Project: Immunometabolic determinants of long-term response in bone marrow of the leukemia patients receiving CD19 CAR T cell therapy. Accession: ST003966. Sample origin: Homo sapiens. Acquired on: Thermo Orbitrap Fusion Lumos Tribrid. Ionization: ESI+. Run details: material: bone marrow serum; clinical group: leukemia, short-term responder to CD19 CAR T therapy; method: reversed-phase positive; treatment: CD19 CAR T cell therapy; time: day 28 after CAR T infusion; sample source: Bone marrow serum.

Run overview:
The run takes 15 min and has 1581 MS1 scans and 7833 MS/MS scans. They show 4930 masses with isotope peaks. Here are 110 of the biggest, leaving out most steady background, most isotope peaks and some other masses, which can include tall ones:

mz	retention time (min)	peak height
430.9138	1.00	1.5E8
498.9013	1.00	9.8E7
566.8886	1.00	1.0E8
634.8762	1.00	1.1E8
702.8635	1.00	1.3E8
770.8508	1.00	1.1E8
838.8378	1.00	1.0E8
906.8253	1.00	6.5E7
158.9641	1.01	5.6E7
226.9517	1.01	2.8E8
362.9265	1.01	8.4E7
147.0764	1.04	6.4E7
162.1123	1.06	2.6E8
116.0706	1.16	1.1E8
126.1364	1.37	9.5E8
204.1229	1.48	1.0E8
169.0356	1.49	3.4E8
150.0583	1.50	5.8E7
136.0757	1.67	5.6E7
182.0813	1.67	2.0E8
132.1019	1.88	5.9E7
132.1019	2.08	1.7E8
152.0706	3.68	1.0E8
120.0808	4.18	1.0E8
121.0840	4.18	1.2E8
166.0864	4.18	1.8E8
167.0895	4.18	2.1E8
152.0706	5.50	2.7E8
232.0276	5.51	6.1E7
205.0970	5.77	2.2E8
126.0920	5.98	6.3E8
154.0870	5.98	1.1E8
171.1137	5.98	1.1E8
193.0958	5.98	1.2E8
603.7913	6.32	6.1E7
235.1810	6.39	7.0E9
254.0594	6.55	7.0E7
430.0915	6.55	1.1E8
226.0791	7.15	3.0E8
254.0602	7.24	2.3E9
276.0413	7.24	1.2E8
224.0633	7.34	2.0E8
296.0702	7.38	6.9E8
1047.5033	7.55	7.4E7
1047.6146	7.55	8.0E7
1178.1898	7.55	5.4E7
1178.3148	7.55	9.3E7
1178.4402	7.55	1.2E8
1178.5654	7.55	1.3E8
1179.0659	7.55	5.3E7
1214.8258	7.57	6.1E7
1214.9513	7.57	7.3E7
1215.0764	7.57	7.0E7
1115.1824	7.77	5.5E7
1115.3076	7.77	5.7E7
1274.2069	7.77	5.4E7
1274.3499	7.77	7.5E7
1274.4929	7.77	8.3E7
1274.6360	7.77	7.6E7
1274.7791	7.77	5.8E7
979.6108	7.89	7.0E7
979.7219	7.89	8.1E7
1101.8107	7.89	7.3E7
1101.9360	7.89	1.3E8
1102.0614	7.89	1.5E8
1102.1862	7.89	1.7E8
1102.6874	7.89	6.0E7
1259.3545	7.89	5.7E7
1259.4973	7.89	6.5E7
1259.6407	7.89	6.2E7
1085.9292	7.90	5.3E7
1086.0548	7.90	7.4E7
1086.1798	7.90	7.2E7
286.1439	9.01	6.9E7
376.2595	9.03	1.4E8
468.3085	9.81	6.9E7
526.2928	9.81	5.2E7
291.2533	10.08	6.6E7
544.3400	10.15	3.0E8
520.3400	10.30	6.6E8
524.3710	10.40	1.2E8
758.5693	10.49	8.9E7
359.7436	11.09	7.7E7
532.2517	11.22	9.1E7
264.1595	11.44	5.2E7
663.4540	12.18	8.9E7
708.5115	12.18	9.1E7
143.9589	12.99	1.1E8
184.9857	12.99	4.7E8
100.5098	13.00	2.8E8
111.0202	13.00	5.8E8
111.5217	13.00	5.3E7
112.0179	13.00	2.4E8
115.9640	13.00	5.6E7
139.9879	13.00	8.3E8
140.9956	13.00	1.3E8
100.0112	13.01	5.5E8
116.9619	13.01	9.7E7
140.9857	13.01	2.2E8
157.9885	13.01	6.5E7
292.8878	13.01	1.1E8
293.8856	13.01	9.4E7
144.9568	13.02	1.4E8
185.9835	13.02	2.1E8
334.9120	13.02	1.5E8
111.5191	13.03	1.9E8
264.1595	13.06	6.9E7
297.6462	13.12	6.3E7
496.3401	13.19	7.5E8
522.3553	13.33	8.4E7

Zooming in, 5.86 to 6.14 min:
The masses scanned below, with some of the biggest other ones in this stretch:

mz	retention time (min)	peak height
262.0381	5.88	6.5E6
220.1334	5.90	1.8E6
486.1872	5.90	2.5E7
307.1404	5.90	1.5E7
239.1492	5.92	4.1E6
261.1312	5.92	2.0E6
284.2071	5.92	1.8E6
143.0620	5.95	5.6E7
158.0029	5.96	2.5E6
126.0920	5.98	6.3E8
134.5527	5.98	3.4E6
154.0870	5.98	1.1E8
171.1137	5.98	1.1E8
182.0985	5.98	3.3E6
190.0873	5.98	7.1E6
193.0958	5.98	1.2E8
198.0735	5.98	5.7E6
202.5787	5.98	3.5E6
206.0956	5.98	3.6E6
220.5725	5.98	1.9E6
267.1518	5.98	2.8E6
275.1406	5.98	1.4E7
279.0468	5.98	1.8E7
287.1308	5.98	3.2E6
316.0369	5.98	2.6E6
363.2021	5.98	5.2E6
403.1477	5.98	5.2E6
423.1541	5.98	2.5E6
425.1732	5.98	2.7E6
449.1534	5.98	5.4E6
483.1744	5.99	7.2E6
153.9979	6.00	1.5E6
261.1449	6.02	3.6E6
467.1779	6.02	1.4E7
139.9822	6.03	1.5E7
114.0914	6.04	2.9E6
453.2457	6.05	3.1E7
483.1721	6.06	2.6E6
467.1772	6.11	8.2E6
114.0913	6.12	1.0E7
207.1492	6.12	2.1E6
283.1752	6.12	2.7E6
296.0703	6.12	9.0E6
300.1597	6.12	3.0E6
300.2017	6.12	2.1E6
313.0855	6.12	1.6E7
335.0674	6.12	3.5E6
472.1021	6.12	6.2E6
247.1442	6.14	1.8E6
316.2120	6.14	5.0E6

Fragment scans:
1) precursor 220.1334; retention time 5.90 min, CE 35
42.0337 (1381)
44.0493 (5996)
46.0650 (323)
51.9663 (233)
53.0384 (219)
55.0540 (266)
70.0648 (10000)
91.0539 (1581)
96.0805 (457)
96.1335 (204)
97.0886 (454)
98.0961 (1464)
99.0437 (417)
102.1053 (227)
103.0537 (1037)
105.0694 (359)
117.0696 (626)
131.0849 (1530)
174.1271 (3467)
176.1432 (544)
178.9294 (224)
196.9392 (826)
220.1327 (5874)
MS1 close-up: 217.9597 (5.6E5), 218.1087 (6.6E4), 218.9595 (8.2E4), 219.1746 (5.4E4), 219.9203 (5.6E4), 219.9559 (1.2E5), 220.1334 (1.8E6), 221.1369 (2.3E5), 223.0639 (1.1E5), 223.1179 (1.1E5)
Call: Likely Pethidinic acid, CN1CCC(C(=O)O)(c2ccccc2)CC1 (C13H17NO2, [M+H]+). Estimated probability 0.73. Class: Piperidines.
Assigned peaks: 42.0337 C2H4N+; 44.0493 C2H6N+; 70.0648 C4H8N+; 91.0539 C7H7+; 96.0805 C6H10N+; 98.0961 C6H12N+; 99.0437 C5H7O2+; 103.0537 C8H7+; 117.0696 C9H9+; 131.0849 C10H11+ (C3H7NO2 lost); 174.1271 C12H16N+ (CH2O2 lost); 176.1432 C12H18N+ (CO2 lost); 220.1327 C13H18NO2+ precursor
Candidates for C13H17NO2 [M+H]+, with the chance of each: Pethidinic acid, CN1CCC(C(=O)O)(c2ccccc2)CC1 (73%); CN1CCC2(CC1)OC(=O)C1C=CC=CC12 (5%); not listed (22%)

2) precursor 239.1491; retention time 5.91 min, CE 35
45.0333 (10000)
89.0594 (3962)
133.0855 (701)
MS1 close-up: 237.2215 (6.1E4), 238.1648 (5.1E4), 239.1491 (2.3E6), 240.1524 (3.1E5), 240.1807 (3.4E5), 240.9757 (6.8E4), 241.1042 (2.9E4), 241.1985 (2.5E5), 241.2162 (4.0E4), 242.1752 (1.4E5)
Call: Likely pentaethylene glycol, OCCOCCOCCOCCOCCO or a close isomer (C10H22O6, [M+H]+). Estimated probability 0.80. Class: Organooxygen compounds.
Assigned peaks: 45.0333 C2H5O+; 89.0594 C4H9O2+; 133.0855 C6H13O3+
Candidates for C10H22O6 [M+H]+, with the chance of each: pentaethylene glycol, OCCOCCOCCOCCOCCO (33%); not listed (67%)

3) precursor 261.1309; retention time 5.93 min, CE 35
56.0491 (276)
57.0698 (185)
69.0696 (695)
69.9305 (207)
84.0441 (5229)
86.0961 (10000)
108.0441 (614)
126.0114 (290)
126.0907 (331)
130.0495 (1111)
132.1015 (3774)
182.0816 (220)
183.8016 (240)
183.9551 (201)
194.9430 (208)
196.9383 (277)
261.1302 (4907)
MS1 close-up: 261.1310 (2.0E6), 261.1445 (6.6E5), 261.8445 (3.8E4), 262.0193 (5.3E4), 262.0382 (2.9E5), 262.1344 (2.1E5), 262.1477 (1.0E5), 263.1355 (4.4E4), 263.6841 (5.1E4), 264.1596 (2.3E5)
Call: Appears at about the same time as scan 2, and the two masses fit one molecule, C10H22O6, as [M+H]+ there and [M+Na]+ here. From this scan alone: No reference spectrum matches. Formula: undetermined. By mass alone: 132.1015 C6H14NO2+, 108.0441 C6H6NO+, 86.0961 C5H12N+, 84.0441 C4H6NO+, 69.0696 C5H9+. Often a marker: 86.0961 (leucine or isoleucine immonium), 84.0441 (glutamate or glutamine fragment); isomers are possible.

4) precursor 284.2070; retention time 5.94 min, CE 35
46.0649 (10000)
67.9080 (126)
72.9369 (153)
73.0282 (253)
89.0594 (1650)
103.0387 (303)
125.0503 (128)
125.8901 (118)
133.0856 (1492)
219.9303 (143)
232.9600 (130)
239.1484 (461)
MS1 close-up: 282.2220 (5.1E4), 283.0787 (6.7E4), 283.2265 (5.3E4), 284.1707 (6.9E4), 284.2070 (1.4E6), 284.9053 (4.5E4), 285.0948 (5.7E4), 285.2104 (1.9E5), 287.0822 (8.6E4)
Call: Tentative composition C12H30NO6+. The call may need more than this one scan. Estimated probability 0.61.
Assigned peaks: 89.0594 C4H9O2+; 133.0856 C6H13O3+; 239.1484 C10H23O6+ (C2H7N lost)

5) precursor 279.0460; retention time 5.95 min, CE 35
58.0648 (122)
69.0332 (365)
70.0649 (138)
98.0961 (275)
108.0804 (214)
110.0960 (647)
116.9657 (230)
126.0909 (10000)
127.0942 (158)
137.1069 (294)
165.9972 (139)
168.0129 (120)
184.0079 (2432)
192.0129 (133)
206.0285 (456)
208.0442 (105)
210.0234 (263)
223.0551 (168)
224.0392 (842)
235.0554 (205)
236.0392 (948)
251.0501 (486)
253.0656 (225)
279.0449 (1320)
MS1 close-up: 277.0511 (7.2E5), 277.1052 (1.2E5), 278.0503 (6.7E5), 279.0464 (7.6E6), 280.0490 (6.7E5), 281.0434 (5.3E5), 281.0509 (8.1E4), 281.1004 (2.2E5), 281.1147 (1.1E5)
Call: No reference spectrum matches. Formula: undetermined.

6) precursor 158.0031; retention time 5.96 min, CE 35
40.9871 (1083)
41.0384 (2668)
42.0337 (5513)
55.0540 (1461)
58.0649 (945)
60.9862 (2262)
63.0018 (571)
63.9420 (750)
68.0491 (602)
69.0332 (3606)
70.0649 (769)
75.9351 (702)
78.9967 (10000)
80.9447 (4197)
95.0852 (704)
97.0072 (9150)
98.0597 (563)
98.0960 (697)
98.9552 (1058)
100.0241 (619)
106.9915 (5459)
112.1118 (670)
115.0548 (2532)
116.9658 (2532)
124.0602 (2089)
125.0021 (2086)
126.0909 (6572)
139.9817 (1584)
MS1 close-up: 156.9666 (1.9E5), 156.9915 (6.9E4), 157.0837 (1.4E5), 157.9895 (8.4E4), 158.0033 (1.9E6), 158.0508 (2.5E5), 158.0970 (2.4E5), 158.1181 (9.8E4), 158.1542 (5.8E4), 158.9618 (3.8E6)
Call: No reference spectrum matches. Formula: undetermined. By mass alone: 42.0337 C2H4N+.

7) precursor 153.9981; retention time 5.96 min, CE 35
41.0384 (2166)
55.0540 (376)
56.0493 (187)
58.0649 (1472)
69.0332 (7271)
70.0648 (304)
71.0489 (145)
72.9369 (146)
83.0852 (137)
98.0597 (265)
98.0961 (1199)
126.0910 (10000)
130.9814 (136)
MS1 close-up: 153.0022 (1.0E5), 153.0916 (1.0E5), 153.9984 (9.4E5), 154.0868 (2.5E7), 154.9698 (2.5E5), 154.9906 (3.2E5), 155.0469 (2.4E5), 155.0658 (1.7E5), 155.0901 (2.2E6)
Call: Reads as inorganic or metal-containing ion. A better scan would help confirm this. Estimated probability 0.76. The spectrum may be mixed.

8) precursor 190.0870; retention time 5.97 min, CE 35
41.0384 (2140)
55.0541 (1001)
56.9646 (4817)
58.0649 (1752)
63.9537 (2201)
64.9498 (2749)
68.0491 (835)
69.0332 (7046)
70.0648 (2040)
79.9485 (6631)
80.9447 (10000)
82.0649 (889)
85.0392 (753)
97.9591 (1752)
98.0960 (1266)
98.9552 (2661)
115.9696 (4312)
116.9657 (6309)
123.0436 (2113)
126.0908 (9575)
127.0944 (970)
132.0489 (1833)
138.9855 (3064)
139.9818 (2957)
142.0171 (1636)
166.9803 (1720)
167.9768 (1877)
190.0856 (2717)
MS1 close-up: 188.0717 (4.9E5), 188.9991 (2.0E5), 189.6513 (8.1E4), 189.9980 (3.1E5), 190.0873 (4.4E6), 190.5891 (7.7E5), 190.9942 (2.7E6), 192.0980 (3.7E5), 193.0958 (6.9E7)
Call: Reads as multiply charged ion. This ion alone may not settle the call. Estimated probability 0.90.

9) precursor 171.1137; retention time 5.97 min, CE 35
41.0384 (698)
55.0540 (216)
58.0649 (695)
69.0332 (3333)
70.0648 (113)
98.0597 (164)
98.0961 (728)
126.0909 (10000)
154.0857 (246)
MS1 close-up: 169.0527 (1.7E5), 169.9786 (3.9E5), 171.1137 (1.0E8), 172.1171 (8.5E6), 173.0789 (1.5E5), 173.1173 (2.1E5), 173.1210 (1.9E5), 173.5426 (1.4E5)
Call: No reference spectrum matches. Formula: undetermined. Mass differences fit CH3NO to 126.0909. By mass alone: 126.0909 C7H12NO+, 98.0961 C6H12N+, 69.0332 C4H5O+, 58.0649 C3H8N+, 41.0384 C3H5+.

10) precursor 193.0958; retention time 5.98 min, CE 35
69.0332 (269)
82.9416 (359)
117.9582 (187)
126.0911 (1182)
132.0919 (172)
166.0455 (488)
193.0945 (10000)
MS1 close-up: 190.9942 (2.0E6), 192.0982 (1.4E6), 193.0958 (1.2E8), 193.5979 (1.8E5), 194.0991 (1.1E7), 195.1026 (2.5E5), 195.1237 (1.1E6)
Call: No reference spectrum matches. Formula: undetermined. By mass alone: 126.0911 C7H12NO+, 69.0332 C4H5O+.

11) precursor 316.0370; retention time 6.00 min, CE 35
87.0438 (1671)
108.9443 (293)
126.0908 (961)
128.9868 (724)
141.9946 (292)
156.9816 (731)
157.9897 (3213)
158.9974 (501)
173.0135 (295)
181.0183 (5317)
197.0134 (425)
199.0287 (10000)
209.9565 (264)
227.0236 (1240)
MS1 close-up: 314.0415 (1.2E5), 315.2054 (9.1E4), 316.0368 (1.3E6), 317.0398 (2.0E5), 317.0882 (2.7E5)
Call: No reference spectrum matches. Formula: undetermined. By mass alone: 87.0438 C4H7O2+.

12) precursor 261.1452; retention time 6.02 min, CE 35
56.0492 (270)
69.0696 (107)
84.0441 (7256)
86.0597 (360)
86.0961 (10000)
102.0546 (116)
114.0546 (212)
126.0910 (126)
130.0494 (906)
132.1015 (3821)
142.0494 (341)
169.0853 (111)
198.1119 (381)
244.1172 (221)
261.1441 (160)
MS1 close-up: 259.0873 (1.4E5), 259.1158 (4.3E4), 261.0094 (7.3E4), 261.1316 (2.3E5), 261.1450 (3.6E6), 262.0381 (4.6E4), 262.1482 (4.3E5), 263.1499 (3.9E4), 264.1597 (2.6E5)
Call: Tentatively 2-[[(4S)-4-amino-4-carboxybutanoyl]amino]hexanoic acid, CCCCC(NC(=O)CCC(N)C(=O)O)C(=O)O or a related isomer (C11H20N2O5, [M+H]+). Estimated probability 0.51. Class: Carboxylic acids and derivatives.
Assigned peaks: 84.0441 C4H6NO+; 86.0961 C5H12N+; 130.0494 C5H8NO3+; 132.1015 C6H14NO2+; 261.1441 C11H21N2O5+ precursor

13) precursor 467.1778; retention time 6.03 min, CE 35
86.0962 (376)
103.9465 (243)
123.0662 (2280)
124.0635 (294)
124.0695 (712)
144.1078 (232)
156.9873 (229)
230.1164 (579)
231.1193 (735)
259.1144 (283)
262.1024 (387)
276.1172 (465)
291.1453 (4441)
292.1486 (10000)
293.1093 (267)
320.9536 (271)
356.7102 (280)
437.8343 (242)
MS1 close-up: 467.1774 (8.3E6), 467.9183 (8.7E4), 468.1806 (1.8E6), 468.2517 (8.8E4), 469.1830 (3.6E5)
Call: Ion C20H27N4O9+, likely [M+H]+ of C20H26N4O9; structure open. Estimated probability 0.88. Class: Organooxygen compounds. A better scan would help confirm this.
Assigned peaks: 123.0662 C5H7N4+; 230.1164 C14H16NO2+; 291.1453 C16H21NO4+•; 292.1486 C11H22N3O6+

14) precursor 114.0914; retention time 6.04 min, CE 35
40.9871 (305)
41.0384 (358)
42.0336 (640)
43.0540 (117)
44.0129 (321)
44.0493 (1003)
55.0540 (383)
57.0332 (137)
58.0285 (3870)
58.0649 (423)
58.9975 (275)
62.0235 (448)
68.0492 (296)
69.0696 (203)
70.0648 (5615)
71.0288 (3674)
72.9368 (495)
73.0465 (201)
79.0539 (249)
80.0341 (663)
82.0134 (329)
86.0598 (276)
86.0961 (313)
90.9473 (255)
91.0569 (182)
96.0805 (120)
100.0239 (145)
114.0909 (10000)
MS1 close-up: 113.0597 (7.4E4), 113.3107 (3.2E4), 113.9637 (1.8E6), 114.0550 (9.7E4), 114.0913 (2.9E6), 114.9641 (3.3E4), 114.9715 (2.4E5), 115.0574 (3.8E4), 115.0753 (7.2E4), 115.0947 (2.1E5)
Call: Ion C6H12NO+, likely [M+H]+ of C6H11NO; structure open. Estimated probability 0.78.
Assigned peaks: 41.0384 C3H5+ (C3H7NO lost); 42.0336 C2H4N+ (C4H8O lost); 44.0129 CH2NO+ (C5H10 lost); 44.0493 C2H6N+ (C4H6O lost); 55.0540 C4H7+ (C2H5NO lost); 58.0285 C2H4NO+ (C4H8 lost); 58.0649 C3H8N+ (C3H4O lost); 68.0492 C4H6N+ (C2H6O lost); 70.0648 C4H8N+ (C2H4O lost); 79.0539 C6H7+ (H2O + NH3 lost); 86.0598 C4H8NO+ (C2H4 lost); 86.0961 C5H12N+ (CO lost); 114.0909 C6H12NO+ precursor

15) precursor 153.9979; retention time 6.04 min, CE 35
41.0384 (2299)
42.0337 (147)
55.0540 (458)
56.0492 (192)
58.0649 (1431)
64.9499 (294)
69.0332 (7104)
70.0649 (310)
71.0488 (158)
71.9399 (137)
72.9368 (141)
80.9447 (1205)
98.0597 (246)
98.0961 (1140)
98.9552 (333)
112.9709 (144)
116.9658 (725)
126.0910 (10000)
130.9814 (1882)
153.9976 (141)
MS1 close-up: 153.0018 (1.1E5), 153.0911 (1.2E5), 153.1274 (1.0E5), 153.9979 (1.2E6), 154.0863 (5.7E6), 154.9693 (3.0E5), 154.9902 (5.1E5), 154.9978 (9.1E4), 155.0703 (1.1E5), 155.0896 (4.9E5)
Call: Reads as inorganic or metal-containing ion. A better scan would help confirm this. Estimated probability 0.78. The spectrum may be mixed.

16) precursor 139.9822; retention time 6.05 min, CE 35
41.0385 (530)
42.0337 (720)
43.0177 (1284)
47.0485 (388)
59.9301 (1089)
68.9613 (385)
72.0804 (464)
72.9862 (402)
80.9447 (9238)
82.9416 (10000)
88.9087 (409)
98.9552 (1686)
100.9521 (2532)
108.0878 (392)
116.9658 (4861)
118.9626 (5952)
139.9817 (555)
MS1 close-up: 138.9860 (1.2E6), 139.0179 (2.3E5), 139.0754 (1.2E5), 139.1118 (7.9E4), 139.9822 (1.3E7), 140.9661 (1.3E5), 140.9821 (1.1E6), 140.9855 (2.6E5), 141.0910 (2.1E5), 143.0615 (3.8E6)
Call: Reads as inorganic or metal-containing ion. Estimated probability 0.80.

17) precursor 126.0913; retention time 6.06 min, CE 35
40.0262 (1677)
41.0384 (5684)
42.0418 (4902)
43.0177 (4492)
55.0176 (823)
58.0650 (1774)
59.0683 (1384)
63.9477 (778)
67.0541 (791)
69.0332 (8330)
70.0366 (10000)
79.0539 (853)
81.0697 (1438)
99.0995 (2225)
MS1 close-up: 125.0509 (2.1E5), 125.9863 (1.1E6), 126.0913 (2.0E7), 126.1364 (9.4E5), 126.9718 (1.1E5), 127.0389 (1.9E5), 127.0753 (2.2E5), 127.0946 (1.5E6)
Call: The ion is C7H12NO+. Possibly formed in the source. Estimated probability 0.98.
Assigned peaks: 41.0384 C3H5+ (C4H7NO lost); 43.0177 C2H3O+ (C5H9N lost); 55.0176 C3H3O+ (C4H9N lost); 58.0650 C3H8N+ (C4H4O lost); 67.0541 C5H7+ (C2H5NO lost); 69.0332 C4H5O+ (C3H7N lost); 79.0539 C6H7+ (CH5NO lost); 81.0697 C6H9+ (CH3NO lost)

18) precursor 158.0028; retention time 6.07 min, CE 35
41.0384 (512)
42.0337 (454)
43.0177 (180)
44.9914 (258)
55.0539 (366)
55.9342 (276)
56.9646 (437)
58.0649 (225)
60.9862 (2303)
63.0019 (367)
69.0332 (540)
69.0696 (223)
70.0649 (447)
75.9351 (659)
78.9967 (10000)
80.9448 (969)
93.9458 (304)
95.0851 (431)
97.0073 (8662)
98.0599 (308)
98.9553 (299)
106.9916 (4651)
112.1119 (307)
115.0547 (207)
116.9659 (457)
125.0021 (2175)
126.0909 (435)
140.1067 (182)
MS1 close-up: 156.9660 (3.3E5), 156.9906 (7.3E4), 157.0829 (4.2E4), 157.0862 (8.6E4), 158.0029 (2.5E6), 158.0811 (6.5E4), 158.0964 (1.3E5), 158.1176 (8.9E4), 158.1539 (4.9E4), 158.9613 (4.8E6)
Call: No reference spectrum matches. Formula: undetermined.

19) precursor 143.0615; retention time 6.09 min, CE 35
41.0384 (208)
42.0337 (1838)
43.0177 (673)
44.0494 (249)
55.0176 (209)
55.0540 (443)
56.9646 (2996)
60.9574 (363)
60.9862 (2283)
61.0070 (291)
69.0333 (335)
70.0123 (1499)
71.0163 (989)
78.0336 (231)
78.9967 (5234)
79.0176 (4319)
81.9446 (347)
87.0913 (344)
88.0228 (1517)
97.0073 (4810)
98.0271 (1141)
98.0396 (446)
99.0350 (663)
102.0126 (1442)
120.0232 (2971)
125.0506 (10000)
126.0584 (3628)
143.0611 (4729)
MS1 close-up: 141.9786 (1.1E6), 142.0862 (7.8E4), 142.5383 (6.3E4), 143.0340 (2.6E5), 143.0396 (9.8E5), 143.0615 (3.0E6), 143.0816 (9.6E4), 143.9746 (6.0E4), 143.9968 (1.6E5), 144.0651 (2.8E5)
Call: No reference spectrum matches. Formula: undetermined. Mass differences fit H2O to 125.0506.

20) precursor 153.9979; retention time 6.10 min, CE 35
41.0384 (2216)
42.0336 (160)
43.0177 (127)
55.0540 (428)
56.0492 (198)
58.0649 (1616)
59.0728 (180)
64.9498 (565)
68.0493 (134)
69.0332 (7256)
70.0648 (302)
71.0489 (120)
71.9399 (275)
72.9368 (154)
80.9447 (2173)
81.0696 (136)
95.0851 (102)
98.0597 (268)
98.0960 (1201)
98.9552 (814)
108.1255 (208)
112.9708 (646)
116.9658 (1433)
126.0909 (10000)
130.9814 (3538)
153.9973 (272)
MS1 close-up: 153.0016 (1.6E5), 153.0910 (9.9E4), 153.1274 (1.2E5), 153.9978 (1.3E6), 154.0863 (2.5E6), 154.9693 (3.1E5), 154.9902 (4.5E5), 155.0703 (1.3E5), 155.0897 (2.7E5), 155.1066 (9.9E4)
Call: Reads as inorganic or metal-containing ion. A better scan would help confirm this. Estimated probability 0.78. The spectrum may be mixed.

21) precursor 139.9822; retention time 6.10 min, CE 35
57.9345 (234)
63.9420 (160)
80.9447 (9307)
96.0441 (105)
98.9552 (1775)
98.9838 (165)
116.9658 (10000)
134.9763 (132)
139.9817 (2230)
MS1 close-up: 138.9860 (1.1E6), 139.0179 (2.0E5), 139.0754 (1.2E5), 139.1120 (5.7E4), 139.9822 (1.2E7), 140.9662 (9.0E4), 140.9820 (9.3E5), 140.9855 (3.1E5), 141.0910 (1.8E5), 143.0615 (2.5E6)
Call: Reads as inorganic or metal-containing ion. Estimated probability 0.80.

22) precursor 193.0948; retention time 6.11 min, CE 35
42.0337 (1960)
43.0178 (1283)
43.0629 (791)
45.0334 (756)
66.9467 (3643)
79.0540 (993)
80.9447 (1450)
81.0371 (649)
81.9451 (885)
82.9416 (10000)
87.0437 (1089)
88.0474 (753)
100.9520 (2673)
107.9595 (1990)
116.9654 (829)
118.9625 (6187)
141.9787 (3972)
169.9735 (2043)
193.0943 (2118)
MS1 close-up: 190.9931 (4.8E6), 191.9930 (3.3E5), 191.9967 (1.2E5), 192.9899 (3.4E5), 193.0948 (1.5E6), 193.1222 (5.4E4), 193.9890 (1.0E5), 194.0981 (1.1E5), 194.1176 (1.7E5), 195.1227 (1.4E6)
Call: The ion is C8H14N2NaO2+. This ion alone may not settle the call. Much of the strong signal is not assigned to this ion.

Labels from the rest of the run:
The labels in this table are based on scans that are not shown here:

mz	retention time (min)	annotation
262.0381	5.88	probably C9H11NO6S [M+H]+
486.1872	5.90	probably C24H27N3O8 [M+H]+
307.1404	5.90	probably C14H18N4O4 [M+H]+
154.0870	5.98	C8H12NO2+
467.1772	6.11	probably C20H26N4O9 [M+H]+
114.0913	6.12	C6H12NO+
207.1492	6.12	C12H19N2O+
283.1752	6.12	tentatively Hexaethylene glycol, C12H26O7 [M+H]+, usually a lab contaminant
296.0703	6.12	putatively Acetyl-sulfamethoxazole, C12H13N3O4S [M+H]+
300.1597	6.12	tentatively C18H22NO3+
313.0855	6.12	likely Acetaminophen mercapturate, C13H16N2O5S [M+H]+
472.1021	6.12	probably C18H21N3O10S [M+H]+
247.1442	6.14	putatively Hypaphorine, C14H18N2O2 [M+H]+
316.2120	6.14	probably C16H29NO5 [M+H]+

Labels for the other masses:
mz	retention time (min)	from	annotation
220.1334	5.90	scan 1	likely Pethidinic acid, C13H17NO2 [M+H]+
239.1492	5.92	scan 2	likely pentaethylene glycol or an isomer, C10H22O6 [M+H]+, usually a lab contaminant
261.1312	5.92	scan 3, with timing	probably [M+Na]+ of the molecule that gives 239.1492 (likely pentaethylene glycol or an isomer), usually a lab contaminant
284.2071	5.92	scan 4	tentatively C12H30NO6+
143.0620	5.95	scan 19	not assigned
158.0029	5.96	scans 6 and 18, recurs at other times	not assigned (perhaps background, or a peak's tail)
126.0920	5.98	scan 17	C7H12NO+
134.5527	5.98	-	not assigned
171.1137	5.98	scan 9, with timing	probably [M+H]+ of the molecule that gives 193.0958 (C8H14N2O2)
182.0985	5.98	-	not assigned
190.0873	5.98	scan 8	probably a multiply charged ion
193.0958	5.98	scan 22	probably C8H14N2NaO2+ (the spectrum may be mixed), which with 171.1137 and 363.2021 fits [M+Na]+ of C8H14N2O2
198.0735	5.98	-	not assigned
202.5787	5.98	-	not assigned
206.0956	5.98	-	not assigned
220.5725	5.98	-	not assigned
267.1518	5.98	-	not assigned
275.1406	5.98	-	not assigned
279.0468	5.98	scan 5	not assigned
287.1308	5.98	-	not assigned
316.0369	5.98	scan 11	not assigned
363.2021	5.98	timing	probably [2M+Na]+ of the molecule that gives 193.0958 (C8H14N2O2)
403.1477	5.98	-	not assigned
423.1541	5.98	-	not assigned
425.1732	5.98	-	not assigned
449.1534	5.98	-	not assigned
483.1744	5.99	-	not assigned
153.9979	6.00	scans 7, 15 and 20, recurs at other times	probably an inorganic or metal-containing ion (perhaps background, or a peak's tail)
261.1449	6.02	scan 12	tentatively 2-[[(4S)-4-amino-4-carboxybutanoyl]amino]hexanoic acid or an isomer, C11H20N2O5 [M+H]+
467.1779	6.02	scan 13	probably C20H26N4O9 [M+H]+
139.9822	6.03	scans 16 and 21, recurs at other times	probably an inorganic or metal-containing ion (perhaps background, or a peak's tail)
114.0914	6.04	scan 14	probably C6H11NO [M+H]+
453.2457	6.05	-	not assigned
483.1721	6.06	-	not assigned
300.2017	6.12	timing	probably [M+NH4]+ of the molecule that gives 283.1752 (tentatively Hexaethylene glycol), usually a lab contaminant
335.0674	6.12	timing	probably [M+Na]+ of the molecule that gives 313.0855 (likely Acetaminophen mercapturate)

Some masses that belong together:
- At 5.92 min, 2 masses probably come from one molecule, likely pentaethylene glycol or an isomer (C10H22O6), usually a lab contaminant: 239.1492 [M+H]+ and 261.1312 [M+Na]+.
- At 5.98 min, 3 masses probably come from one molecule, C8H14N2O2: 193.0958 [M+Na]+, 171.1137 [M+H]+ and 363.2021 [2M+Na]+.
- At 6.12 min, 2 masses probably come from one molecule, likely Acetaminophen mercapturate (C13H16N2O5S): 313.0855 [M+H]+ and 335.0674 [M+Na]+.
- At 6.12 min, 2 masses probably come from one molecule, tentatively Hexaethylene glycol (C12H26O7), usually a lab contaminant: 283.1752 [M+H]+ and 300.2017 [M+NH4]+.